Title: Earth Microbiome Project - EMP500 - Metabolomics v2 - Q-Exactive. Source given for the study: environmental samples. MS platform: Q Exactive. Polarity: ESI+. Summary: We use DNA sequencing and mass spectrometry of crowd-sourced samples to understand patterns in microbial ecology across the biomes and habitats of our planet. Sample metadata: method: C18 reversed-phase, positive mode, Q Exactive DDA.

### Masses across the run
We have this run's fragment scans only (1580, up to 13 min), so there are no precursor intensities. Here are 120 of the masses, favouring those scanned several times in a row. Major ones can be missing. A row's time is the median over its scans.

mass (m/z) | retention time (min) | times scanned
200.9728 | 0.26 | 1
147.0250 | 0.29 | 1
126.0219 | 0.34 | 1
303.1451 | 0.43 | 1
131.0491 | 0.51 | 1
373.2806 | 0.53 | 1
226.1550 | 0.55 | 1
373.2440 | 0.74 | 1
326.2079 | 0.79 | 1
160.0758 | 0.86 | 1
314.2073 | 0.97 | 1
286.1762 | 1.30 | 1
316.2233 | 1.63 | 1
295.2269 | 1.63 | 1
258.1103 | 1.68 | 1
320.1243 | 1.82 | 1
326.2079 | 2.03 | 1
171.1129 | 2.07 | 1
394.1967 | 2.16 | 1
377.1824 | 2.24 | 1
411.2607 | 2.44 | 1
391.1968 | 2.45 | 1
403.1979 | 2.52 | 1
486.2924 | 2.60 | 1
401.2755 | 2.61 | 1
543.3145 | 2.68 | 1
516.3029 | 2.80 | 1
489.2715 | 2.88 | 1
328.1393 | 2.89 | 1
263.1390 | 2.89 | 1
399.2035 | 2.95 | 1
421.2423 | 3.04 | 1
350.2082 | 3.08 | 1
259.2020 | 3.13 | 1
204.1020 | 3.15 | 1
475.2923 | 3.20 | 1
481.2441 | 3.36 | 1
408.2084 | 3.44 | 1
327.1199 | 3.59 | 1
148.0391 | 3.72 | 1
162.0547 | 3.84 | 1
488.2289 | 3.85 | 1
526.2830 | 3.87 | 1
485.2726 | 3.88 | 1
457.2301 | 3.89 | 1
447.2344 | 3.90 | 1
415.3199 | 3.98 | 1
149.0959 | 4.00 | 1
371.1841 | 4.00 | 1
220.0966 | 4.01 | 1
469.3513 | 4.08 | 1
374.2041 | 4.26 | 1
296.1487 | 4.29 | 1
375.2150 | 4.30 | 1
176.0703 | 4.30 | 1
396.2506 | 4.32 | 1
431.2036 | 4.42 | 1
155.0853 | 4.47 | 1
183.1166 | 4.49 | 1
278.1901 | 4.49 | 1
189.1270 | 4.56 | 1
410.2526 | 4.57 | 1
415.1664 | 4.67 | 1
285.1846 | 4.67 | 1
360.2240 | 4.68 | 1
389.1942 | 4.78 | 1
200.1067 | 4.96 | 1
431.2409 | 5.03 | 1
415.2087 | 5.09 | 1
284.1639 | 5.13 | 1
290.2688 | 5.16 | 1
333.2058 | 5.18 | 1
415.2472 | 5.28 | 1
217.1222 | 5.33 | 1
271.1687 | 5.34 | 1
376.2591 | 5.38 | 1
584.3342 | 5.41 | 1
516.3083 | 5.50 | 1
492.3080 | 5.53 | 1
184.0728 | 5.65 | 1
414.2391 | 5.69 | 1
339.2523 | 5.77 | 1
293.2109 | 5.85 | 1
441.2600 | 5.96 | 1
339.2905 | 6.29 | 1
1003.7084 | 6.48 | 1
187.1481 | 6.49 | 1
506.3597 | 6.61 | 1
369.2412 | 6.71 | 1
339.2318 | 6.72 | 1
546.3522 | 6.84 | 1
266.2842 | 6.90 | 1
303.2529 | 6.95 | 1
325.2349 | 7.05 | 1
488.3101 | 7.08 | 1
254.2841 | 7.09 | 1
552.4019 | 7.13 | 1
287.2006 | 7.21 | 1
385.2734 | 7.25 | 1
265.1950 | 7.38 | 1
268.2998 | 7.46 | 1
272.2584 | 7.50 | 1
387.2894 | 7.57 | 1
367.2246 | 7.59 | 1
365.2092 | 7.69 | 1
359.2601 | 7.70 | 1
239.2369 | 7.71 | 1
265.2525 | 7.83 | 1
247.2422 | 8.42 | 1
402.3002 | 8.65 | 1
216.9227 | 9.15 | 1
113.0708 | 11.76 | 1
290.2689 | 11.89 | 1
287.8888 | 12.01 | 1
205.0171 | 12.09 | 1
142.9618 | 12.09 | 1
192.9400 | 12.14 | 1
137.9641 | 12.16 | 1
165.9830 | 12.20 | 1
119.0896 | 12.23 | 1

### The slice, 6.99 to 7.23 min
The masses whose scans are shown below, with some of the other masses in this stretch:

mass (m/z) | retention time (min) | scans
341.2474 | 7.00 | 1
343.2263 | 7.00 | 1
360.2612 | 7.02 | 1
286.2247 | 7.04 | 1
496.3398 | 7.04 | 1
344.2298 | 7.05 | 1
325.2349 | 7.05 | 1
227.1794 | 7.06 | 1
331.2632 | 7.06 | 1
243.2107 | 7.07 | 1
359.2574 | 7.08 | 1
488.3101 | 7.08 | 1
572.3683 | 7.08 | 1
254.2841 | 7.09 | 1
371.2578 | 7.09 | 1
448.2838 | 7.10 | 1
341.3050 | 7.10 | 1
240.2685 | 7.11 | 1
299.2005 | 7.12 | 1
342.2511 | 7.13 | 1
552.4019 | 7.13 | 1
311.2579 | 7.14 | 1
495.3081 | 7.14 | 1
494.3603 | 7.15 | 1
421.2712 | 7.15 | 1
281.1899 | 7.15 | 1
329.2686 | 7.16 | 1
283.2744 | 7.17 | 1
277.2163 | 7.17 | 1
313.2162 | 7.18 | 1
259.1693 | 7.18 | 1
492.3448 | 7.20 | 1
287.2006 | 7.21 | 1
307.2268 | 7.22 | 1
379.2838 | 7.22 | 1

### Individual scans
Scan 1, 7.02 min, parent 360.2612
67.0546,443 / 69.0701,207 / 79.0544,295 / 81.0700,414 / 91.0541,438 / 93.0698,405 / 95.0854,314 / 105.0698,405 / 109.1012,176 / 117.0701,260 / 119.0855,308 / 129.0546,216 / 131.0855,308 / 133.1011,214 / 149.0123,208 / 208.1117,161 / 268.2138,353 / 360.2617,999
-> Composition C23H35O3+; not identified further. What was isolated is the M+1 isotope of that ion. Confidence 0.94.

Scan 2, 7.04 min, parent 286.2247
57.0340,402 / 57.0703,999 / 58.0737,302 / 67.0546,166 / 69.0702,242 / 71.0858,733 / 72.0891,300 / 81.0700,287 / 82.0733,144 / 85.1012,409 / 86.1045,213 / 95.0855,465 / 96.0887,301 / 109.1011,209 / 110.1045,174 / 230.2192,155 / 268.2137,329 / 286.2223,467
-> C20H29O+; most likely C20H30O2 as [M+H-H2O]+. No structure assigned. What was isolated is the M+1 isotope of that ion. Confidence 0.76.

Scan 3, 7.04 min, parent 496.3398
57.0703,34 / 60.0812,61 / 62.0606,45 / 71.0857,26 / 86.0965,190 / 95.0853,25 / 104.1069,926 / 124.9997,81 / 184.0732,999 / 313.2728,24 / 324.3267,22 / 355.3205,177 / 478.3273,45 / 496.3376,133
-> Composition C24H51NO7P+; not identified further. Confidence 1.00.
Fragment ions: 496.3376 = precursor; 478.3273 = C24H49NO6P+ (loss of H2O); 355.3205 = C22H43O3+; 184.0732 = C5H15NO4P+; 124.9997 = C2H6O4P+; 104.1069 = C5H14NO+; 86.0965 = C5H12N+; 62.0606 = C2H8NO+; 60.0812 = C3H10N+

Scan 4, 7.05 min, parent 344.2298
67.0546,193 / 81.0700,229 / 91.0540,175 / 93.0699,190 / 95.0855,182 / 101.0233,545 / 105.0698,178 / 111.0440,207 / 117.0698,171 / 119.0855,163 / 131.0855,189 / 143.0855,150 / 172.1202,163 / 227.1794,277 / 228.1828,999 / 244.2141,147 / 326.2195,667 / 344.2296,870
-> Best ion formula, uncertain: C22H31O3+. What was isolated is the M+1 isotope of that ion. Confidence 0.64.

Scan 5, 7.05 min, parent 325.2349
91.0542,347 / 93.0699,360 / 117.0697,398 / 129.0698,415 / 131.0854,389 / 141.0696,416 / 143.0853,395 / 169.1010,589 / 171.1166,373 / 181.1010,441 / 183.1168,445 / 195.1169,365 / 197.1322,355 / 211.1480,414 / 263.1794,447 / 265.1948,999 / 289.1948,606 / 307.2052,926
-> Best ion formula, uncertain: C17H34NaO4+. This ion alone may not settle the call.

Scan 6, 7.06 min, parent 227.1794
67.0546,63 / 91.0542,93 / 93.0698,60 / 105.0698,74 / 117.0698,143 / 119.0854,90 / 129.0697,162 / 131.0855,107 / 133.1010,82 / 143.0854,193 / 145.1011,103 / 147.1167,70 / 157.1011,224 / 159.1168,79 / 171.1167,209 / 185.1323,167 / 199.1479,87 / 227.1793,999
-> Composition C17H23+; not identified further. Confidence 1.00.
Fragment ions: 227.1793 = precursor; 199.1479 = C15H19+ (loss of C2H4); 185.1323 = C14H17+ (loss of C3H6); 171.1167 = C13H15+ (loss of C4H8); 159.1168 = C12H15+ (loss of C5H8); 157.1011 = C12H13+ (loss of C5H10); 147.1167 = C11H15+ (loss of C6H8); 145.1011 = C11H13+ (loss of C6H10); 143.0854 = C11H11+ (loss of C6H12); 133.1010 = C10H13+ (loss of C7H10); 131.0855 = C10H11+ (loss of C7H12); 129.0697 = C10H9+ (loss of C7H14); 119.0854 = C9H11+; 117.0698 = C9H9+; 105.0698 = C8H9+; 93.0698 = C7H9+; 91.0542 = C7H7+; 67.0546 = C5H7+

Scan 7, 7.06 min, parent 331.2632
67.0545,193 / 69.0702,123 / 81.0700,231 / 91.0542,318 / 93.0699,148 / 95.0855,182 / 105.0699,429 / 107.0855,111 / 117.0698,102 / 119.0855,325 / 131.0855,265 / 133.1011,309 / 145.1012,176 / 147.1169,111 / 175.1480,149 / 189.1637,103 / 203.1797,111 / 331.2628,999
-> C22H35O2+; most likely C22H34O2 as [M+H]+. No structure assigned. Confidence 0.81.
Fragment ions: 331.2628 = precursor; 203.1797 = C15H23+; 189.1637 = C14H21+; 175.1480 = C13H19+; 147.1169 = C11H15+; 145.1012 = C11H13+; 133.1011 = C10H13+; 131.0855 = C10H11+; 119.0855 = C9H11+; 117.0698 = C9H9+; 107.0855 = C8H11+; 105.0699 = C8H9+; 95.0855 = C7H11+; 93.0699 = C7H9+; 91.0542 = C7H7+; 81.0700 = C6H9+; 69.0702 = C5H9+; 67.0545 = C5H7+

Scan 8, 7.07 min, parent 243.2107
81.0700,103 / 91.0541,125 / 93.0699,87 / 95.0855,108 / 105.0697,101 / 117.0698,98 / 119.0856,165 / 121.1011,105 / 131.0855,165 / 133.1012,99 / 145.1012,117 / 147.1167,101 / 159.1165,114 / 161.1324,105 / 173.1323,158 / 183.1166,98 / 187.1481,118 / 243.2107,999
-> Composition C18H27+; not identified further. Confidence 1.00.
Fragment ions: 243.2107 = precursor; 187.1481 = C14H19+ (loss of C4H8); 173.1323 = C13H17+ (loss of C5H10); 161.1324 = C12H17+ (loss of C6H10); 159.1165 = C12H15+ (loss of C6H12); 147.1167 = C11H15+ (loss of C7H12); 145.1012 = C11H13+ (loss of C7H14); 133.1012 = C10H13+; 131.0855 = C10H11+; 121.1011 = C9H13+; 119.0856 = C9H11+; 117.0698 = C9H9+; 105.0697 = C8H9+; 95.0855 = C7H11+; 93.0699 = C7H9+; 91.0541 = C7H7+; 81.0700 = C6H9+

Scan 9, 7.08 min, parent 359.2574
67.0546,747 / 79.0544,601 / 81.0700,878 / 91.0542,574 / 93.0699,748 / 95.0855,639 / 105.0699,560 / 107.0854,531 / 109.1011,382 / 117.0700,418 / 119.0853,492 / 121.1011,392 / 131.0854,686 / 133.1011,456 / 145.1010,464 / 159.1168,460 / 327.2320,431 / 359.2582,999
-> Composition C23H35O3+; not identified further. Confidence 1.00.
Fragment ions: 359.2582 = precursor; 327.2320 = C22H31O2+ (loss of CH4O); 159.1168 = C12H15+; 145.1010 = C11H13+; 133.1011 = C10H13+; 131.0854 = C10H11+; 121.1011 = C9H13+; 119.0853 = C9H11+; 117.0700 = C9H9+; 109.1011 = C8H13+; 107.0854 = C8H11+; 105.0699 = C8H9+; 95.0855 = C7H11+; 93.0699 = C7H9+; 91.0542 = C7H7+; 81.0700 = C6H9+; 79.0544 = C6H7+; 67.0546 = C5H7+

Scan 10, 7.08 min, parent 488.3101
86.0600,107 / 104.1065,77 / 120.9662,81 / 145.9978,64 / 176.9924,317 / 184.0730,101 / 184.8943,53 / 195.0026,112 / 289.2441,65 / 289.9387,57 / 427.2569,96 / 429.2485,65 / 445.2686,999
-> Likely the lipid LPE O-18:1 (C23H48NO6P, [M+Na]+). Confidence 0.70.
Fragment ions: 445.2686 = C21H43NaO6P+ (loss of C2H5N); 427.2569 = C21H41NaO5P+ (loss of C2H7NO); 195.0026 = C3H9NaO6P+; 176.9924 = C3H7NaO5P+; 145.9978 = C2H6NNaO3P+; 104.1065 = C5H14NO+; 86.0600 = C4H8NO+

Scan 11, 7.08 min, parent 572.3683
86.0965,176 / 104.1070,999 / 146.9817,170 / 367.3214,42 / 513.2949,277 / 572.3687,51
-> C28H56NNaO7P+; most likely C28H56NO7P as [M+Na]+. No structure assigned. Confidence 0.99. Likely class: Glycerophospholipids.
Fragment ions: 572.3687 = precursor; 513.2949 = C25H47NaO7P+ (loss of C3H9N); 367.3214 = C23H43O3+; 146.9817 = C2H5NaO4P+; 104.1070 = C5H14NO+; 86.0965 = C5H12N+

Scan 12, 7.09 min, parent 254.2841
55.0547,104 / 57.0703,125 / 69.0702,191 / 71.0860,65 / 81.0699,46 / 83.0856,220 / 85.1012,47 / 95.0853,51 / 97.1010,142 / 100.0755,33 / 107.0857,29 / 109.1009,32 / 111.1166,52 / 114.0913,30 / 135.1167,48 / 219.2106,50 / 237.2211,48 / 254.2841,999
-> Composition C17H36N+; not identified further. Confidence 1.00.
Fragment ions: 254.2841 = precursor; 111.1166 = C8H15+; 109.1009 = C8H13+; 97.1010 = C7H13+; 95.0853 = C7H11+; 85.1012 = C6H13+; 83.0856 = C6H11+; 81.0699 = C6H9+; 71.0860 = C5H11+; 69.0702 = C5H9+; 57.0703 = C4H9+; 55.0547 = C4H7+

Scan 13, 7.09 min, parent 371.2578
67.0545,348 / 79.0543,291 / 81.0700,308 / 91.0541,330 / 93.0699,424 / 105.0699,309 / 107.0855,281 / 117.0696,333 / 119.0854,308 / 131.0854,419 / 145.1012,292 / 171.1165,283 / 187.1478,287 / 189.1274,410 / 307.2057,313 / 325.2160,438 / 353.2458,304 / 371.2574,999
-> A weak lead: FA 22:6;O2 ethyl ester, C24H36O4, [M+H-H2O]+. Confidence 0.56.
Fragment ions: 371.2574 = precursor; 325.2160 = C22H29O2+ (loss of C2H6O); 307.2057 = C22H27O+; 189.1274 = C13H17O+; 187.1478 = C14H19+; 171.1165 = C13H15+; 145.1012 = C11H13+; 131.0854 = C10H11+; 119.0854 = C9H11+; 117.0696 = C9H9+; 107.0855 = C8H11+; 105.0699 = C8H9+; 93.0699 = C7H9+; 91.0541 = C7H7+; 81.0700 = C6H9+; 79.0543 = C6H7+; 67.0545 = C5H7+

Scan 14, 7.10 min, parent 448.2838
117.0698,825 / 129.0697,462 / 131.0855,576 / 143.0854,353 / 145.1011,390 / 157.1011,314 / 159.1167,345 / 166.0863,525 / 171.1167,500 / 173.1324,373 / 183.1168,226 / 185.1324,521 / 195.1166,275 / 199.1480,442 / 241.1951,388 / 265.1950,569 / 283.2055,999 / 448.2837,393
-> Best ion formula, uncertain: C29H38NO3+. Confidence 0.53.
Fragment ions: 448.2837 = precursor; 283.2055 = C20H27O+; 265.1950 = C20H25+; 241.1951 = C18H25+; 199.1480 = C15H19+; 195.1166 = C15H15+; 185.1324 = C14H17+; 183.1168 = C14H15+; 173.1324 = C13H17+; 171.1167 = C13H15+; 166.0863 = C9H12NO2+; 159.1167 = C12H15+; 157.1011 = C12H13+; 145.1011 = C11H13+; 143.0854 = C11H11+; 131.0855 = C10H11+; 129.0697 = C10H9+; 117.0698 = C9H9+

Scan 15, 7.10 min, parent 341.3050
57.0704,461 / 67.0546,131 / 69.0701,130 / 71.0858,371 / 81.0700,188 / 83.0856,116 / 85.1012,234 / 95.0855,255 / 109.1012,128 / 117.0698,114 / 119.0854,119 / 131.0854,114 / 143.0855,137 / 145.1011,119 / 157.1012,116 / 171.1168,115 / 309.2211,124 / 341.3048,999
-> Composition C21H41O3+; not identified further. Confidence 1.00. Likely class: Glycerolipids.
Fragment ions: 341.3048 = precursor; 145.1011 = C11H13+; 131.0854 = C10H11+; 119.0854 = C9H11+; 117.0698 = C9H9+; 109.1012 = C8H13+; 95.0855 = C7H11+; 85.1012 = C6H13+; 83.0856 = C6H11+; 81.0700 = C6H9+; 71.0858 = C5H11+; 69.0701 = C5H9+; 67.0546 = C5H7+; 57.0704 = C4H9+

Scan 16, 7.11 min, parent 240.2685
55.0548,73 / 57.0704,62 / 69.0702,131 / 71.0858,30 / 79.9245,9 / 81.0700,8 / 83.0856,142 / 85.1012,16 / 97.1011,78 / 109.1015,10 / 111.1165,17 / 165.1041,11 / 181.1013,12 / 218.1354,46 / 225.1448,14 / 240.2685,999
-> Composition C16H34N+; not identified further. Confidence 1.00.
Fragment ions: 240.2685 = precursor; 111.1165 = C8H15+; 109.1015 = C8H13+; 97.1011 = C7H13+; 85.1012 = C6H13+; 83.0856 = C6H11+; 81.0700 = C6H9+; 71.0858 = C5H11+; 69.0702 = C5H9+; 57.0704 = C4H9+; 55.0548 = C4H7+

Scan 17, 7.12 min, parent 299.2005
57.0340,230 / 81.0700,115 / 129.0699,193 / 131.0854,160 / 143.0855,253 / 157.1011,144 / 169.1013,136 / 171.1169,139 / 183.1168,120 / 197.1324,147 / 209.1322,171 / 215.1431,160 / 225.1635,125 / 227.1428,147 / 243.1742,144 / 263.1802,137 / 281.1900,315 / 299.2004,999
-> Composition C20H27O2+; not identified further. Confidence 1.00.
Fragment ions: 299.2004 = precursor; 281.1900 = C20H25O+ (loss of H2O); 263.1802 = C20H23+ (loss of 2 H2O); 243.1742 = C17H23O+ (loss of C3H4O); 227.1428 = C16H19O+ (loss of C4H8O); 225.1635 = C17H21+ (loss of C3H6O2); 215.1431 = C15H19O+ (loss of C5H8O); 209.1322 = C16H17+ (loss of C4H10O2); 197.1324 = C15H17+; 183.1168 = C14H15+; 171.1169 = C13H15+; 169.1013 = C13H13+; 157.1011 = C12H13+; 143.0855 = C11H11+; 131.0854 = C10H11+; 129.0699 = C10H9+; 81.0700 = C6H9+; 57.0340 = C3H5O+

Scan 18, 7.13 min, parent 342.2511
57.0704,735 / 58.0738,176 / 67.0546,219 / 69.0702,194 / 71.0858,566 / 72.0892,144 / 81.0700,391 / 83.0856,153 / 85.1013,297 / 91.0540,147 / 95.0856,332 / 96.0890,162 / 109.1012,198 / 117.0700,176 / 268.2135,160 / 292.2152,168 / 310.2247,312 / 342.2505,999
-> Best ion formula, uncertain: C23H33O2+. What was isolated is the M+1 isotope of that ion. Confidence 0.75.

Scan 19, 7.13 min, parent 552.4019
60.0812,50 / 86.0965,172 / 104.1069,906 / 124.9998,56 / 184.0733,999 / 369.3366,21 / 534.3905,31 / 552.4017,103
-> Fragments are those of a lysophosphatidylcholine. Mass fits LPC 20:0, C28H58NO7P, as [M+H]+.
Fragment ions: 552.4017 = precursor; 184.0733 = C5H15NO4P+; 124.9998 = C2H6O4P+; 104.1069 = C5H14NO+; 86.0965 = C5H12N+; 60.0812 = C3H10N+

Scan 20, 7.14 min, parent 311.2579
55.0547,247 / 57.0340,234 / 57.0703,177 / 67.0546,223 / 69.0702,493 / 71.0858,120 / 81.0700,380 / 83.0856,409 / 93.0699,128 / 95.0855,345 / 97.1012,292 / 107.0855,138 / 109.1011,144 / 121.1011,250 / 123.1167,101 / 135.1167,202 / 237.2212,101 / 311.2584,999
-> A weak lead: MG 16:1, C19H36O4, [M+H-H2O]+. Confidence 0.53.
Fragment ions: 311.2584 = precursor; 237.2212 = C16H29O+ (loss of C3H6O2); 135.1167 = C10H15+; 123.1167 = C9H15+; 121.1011 = C9H13+; 109.1011 = C8H13+; 107.0855 = C8H11+; 97.1012 = C7H13+; 95.0855 = C7H11+; 93.0699 = C7H9+; 83.0856 = C6H11+; 81.0700 = C6H9+; 71.0858 = C5H11+; 69.0702 = C5H9+; 67.0546 = C5H7+; 57.0703 = C4H9+; 57.0340 = C3H5O+; 55.0547 = C4H7+

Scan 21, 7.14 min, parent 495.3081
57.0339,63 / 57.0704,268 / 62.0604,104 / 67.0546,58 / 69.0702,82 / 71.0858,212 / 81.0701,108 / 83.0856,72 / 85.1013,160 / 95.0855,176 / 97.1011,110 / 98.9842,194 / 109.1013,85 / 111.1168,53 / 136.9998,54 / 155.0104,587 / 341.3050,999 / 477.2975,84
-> Composition C24H48O8P+; not identified further. Confidence 0.93. Likely class: Glycerophospholipids.
Fragment ions: 477.2975 = C24H46O7P+ (loss of H2O); 341.3050 = C21H41O3+; 155.0104 = C3H8O5P+; 136.9998 = C3H6O4P+; 111.1168 = C8H15+; 109.1013 = C8H13+; 98.9842 = H4O4P+; 97.1011 = C7H13+; 95.0855 = C7H11+; 85.1013 = C6H13+; 83.0856 = C6H11+; 81.0701 = C6H9+; 71.0858 = C5H11+; 69.0702 = C5H9+; 67.0546 = C5H7+; 57.0704 = C4H9+; 57.0339 = C3H5O+

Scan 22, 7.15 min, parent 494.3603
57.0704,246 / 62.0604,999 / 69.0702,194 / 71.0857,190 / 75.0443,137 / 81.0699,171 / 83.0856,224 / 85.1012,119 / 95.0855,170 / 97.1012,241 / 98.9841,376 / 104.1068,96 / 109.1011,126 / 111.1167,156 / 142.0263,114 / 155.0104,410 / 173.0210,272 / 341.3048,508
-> A weak lead: LPE O-20:1, C25H52NO6P, [M+H]+. Confidence 0.68.
Fragment ions: 341.3048 = C21H41O3+; 173.0210 = C3H10O6P+; 155.0104 = C3H8O5P+; 142.0263 = C2H9NO4P+; 111.1167 = C8H15+; 109.1011 = C8H13+; 104.1068 = C5H14NO+; 98.9841 = H4O4P+; 97.1012 = C7H13+; 95.0855 = C7H11+; 85.1012 = C6H13+; 83.0856 = C6H11+; 81.0699 = C6H9+; 75.0443 = C3H7O2+; 71.0857 = C5H11+; 69.0702 = C5H9+; 62.0604 = C2H8NO+; 57.0704 = C4H9+

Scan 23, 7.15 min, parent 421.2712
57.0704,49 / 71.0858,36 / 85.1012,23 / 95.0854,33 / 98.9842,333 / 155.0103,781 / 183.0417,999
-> Best ion formula, uncertain: C21H42O6P+. Confidence 0.58.
Fragment ions: 183.0417 = C5H12O5P+; 155.0103 = C3H8O5P+; 98.9842 = H4O4P+; 57.0704 = C4H9+

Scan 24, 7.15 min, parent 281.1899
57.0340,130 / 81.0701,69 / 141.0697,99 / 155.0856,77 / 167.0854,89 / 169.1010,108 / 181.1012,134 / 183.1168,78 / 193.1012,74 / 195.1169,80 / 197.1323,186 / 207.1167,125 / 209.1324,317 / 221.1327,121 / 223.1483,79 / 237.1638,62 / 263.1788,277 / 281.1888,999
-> Composition C20H25O+; not identified further. Confidence 0.99.
Fragment ions: 281.1888 = precursor; 263.1788 = C20H23+ (loss of H2O); 237.1638 = C18H21+ (loss of C2H4O); 223.1483 = C17H19+ (loss of C3H6O); 221.1327 = C17H17+ (loss of C3H8O); 209.1324 = C16H17+ (loss of C4H8O); 207.1167 = C16H15+ (loss of C4H10O); 197.1323 = C15H17+ (loss of C5H8O); 195.1169 = C15H15+ (loss of C5H10O); 193.1012 = C15H13+ (loss of C5H12O); 183.1168 = C14H15+ (loss of C6H10O); 181.1012 = C14H13+; 169.1010 = C13H13+; 167.0854 = C13H11+; 155.0856 = C12H11+; 141.0697 = C11H9+; 81.0701 = C6H9+; 57.0340 = C3H5O+

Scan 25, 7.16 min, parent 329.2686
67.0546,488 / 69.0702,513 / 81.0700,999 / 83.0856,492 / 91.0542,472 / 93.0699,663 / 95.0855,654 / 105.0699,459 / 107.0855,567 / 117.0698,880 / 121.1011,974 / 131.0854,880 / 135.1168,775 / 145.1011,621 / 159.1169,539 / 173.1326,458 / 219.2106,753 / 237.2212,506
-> Appears at about the same time as scan 20, and the two masses fit one molecule, C19H36O4, as [M+H-H2O]+ there and [M+H]+ here. A weak lead: MG 16:1, C19H36O4, [M+H]+. Confidence 0.56.
Fragment ions: 237.2212 = C16H29O+ (loss of C3H8O3); 219.2106 = C16H27+; 173.1326 = C13H17+; 159.1169 = C12H15+; 145.1011 = C11H13+; 135.1168 = C10H15+; 131.0854 = C10H11+; 121.1011 = C9H13+; 117.0698 = C9H9+; 107.0855 = C8H11+; 105.0699 = C8H9+; 95.0855 = C7H11+; 93.0699 = C7H9+; 91.0542 = C7H7+; 83.0856 = C6H11+; 81.0700 = C6H9+; 69.0702 = C5H9+; 67.0546 = C5H7+

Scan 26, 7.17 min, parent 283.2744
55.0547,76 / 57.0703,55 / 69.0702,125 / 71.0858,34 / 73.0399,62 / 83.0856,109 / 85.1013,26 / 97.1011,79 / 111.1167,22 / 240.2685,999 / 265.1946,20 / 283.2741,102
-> C17H35N2O+; most likely C17H34N2O as [M+H]+. No structure assigned. Confidence 0.82.
Fragment ions: 283.2741 = precursor; 240.2685 = C16H34N+ (loss of HNCO); 97.1011 = C7H13+; 83.0856 = C6H11+; 73.0399 = C2H5N2O+; 69.0702 = C5H9+; 57.0703 = C4H9+; 55.0547 = C4H7+

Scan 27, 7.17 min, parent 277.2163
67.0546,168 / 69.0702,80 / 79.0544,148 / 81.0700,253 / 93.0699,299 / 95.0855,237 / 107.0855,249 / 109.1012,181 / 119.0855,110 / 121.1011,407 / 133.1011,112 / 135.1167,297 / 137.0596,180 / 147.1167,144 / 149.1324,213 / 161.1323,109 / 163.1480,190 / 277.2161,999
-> Composition C18H29O2+; not identified further. Confidence 1.00.
Fragment ions: 277.2161 = precursor; 163.1480 = C12H19+; 161.1323 = C12H17+; 149.1324 = C11H17+; 147.1167 = C11H15+; 137.0596 = C8H9O2+; 135.1167 = C10H15+; 133.1011 = C10H13+; 121.1011 = C9H13+; 119.0855 = C9H11+; 109.1012 = C8H13+; 107.0855 = C8H11+; 95.0855 = C7H11+; 93.0699 = C7H9+; 81.0700 = C6H9+; 79.0544 = C6H7+; 69.0702 = C5H9+; 67.0546 = C5H7+

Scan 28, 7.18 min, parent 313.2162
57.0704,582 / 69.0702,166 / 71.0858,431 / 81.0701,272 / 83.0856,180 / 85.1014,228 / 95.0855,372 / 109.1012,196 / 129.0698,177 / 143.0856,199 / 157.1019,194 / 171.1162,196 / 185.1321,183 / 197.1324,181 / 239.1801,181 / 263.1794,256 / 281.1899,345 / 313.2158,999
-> Composition C21H29O2+; not identified further. Confidence 0.99.
Fragment ions: 313.2158 = precursor; 281.1899 = C20H25O+ (loss of CH4O); 263.1794 = C20H23+; 239.1801 = C18H23+ (loss of C3H6O2); 197.1324 = C15H17+; 185.1321 = C14H17+; 171.1162 = C13H15+; 157.1019 = C12H13+; 143.0856 = C11H11+; 129.0698 = C10H9+; 109.1012 = C8H13+; 95.0855 = C7H11+; 85.1014 = C6H13+; 83.0856 = C6H11+; 81.0701 = C6H9+; 71.0858 = C5H11+; 69.0702 = C5H9+; 57.0704 = C4H9+

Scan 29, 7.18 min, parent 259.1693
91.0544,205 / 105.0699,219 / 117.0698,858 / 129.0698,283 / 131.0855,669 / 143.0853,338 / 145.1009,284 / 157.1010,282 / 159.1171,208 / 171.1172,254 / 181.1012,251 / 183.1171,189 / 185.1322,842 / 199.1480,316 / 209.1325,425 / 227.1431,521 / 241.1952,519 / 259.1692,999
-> Composition C17H23O2+; not identified further. Confidence 1.00.
Fragment ions: 259.1692 = precursor; 227.1431 = C16H19O+ (loss of CH4O); 209.1325 = C16H17+; 199.1480 = C15H19+ (loss of C2H4O2); 185.1322 = C14H17+ (loss of C3H6O2); 183.1171 = C14H15+ (loss of C3H8O2); 181.1012 = C14H13+; 171.1172 = C13H15+ (loss of C4H8O2); 159.1171 = C12H15+; 157.1010 = C12H13+; 145.1009 = C11H13+; 143.0853 = C11H11+; 131.0855 = C10H11+; 129.0698 = C10H9+; 117.0698 = C9H9+; 105.0699 = C8H9+; 91.0544 = C7H7+

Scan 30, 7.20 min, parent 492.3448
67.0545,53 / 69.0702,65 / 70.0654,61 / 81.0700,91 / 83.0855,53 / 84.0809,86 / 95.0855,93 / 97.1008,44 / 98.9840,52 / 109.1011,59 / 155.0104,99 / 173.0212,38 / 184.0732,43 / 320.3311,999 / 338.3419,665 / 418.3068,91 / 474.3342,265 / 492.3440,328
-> Lipid LPE O-20:2 (C25H50NO6P, [M+H]+); chains and positions are not fixed. Confidence 0.93.
Fragment ions: 492.3440 = precursor; 474.3342 = C25H49NO5P+ (loss of H2O); 418.3068 = C22H45NO4P+ (loss of C3H6O2); 338.3419 = C22H44NO+; 320.3311 = C22H42N+; 184.0732 = C5H15NO4P+; 155.0104 = C3H8O5P+; 109.1011 = C8H13+; 98.9840 = H4O4P+; 97.1008 = C7H13+; 95.0855 = C7H11+; 84.0809 = C5H10N+; 83.0855 = C6H11+; 81.0700 = C6H9+; 70.0654 = C4H8N+; 69.0702 = C5H9+; 67.0545 = C5H7+

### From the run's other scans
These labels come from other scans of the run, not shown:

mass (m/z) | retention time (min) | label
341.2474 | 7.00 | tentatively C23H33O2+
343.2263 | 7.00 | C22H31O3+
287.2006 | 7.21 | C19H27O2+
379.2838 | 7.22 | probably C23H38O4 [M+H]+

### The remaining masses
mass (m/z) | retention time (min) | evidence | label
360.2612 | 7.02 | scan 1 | perhaps an isotope peak of C23H35O3+
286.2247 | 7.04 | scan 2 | perhaps an isotope peak of C20H29O+
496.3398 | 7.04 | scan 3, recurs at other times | C24H51NO7P+ (perhaps background, or a peak's tail)
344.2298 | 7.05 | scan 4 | perhaps an isotope peak of C22H31O3+
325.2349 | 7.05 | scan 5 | tentatively C17H34NaO4+
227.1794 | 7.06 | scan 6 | C17H23+
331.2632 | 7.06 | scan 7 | probably C22H34O2 [M+H]+
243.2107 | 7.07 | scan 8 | C18H27+
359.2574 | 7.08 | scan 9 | C23H35O3+
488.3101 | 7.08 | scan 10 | likely LPE O-18:1, C23H48NO6P [M+Na]+
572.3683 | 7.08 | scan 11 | probably C28H56NO7P [M+Na]+
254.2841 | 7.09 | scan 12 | C17H36N+
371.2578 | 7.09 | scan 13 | tentatively FA 22:6;O2 ethyl ester, C24H36O4 [M+H-H2O]+
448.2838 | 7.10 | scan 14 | tentatively C29H38NO3+
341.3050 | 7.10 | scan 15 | C21H41O3+
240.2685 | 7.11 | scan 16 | C16H34N+
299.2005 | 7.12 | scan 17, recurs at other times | C20H27O2+ (perhaps background, or a peak's tail)
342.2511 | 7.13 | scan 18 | perhaps an isotope peak of C23H33O2+
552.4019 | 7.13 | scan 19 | LPC 20:0, C28H58NO7P [M+H]+
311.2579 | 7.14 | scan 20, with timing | probably [M+H-H2O]+ of the molecule that gives 329.2686 (tentatively MG 16:1)
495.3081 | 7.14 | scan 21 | C24H48O8P+
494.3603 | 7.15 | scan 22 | tentatively LPE O-20:1, C25H52NO6P [M+H]+
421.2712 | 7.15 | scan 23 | tentatively C21H42O6P+
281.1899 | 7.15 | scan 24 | C20H25O+
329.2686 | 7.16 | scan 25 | tentatively MG 16:1, C19H36O4 [M+H]+
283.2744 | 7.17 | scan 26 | probably C17H34N2O [M+H]+
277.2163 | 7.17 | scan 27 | C18H29O2+
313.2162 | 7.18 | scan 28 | C21H29O2+
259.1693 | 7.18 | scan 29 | C17H23O2+
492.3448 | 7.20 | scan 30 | LPE O-20:2, C25H50NO6P [M+H]+
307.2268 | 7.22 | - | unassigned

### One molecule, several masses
- At 7.16 min, 2 masses probably come from one molecule, tentatively MG 16:1 (C19H36O4): 329.2686 [M+H]+ and 311.2579 [M+H-H2O]+.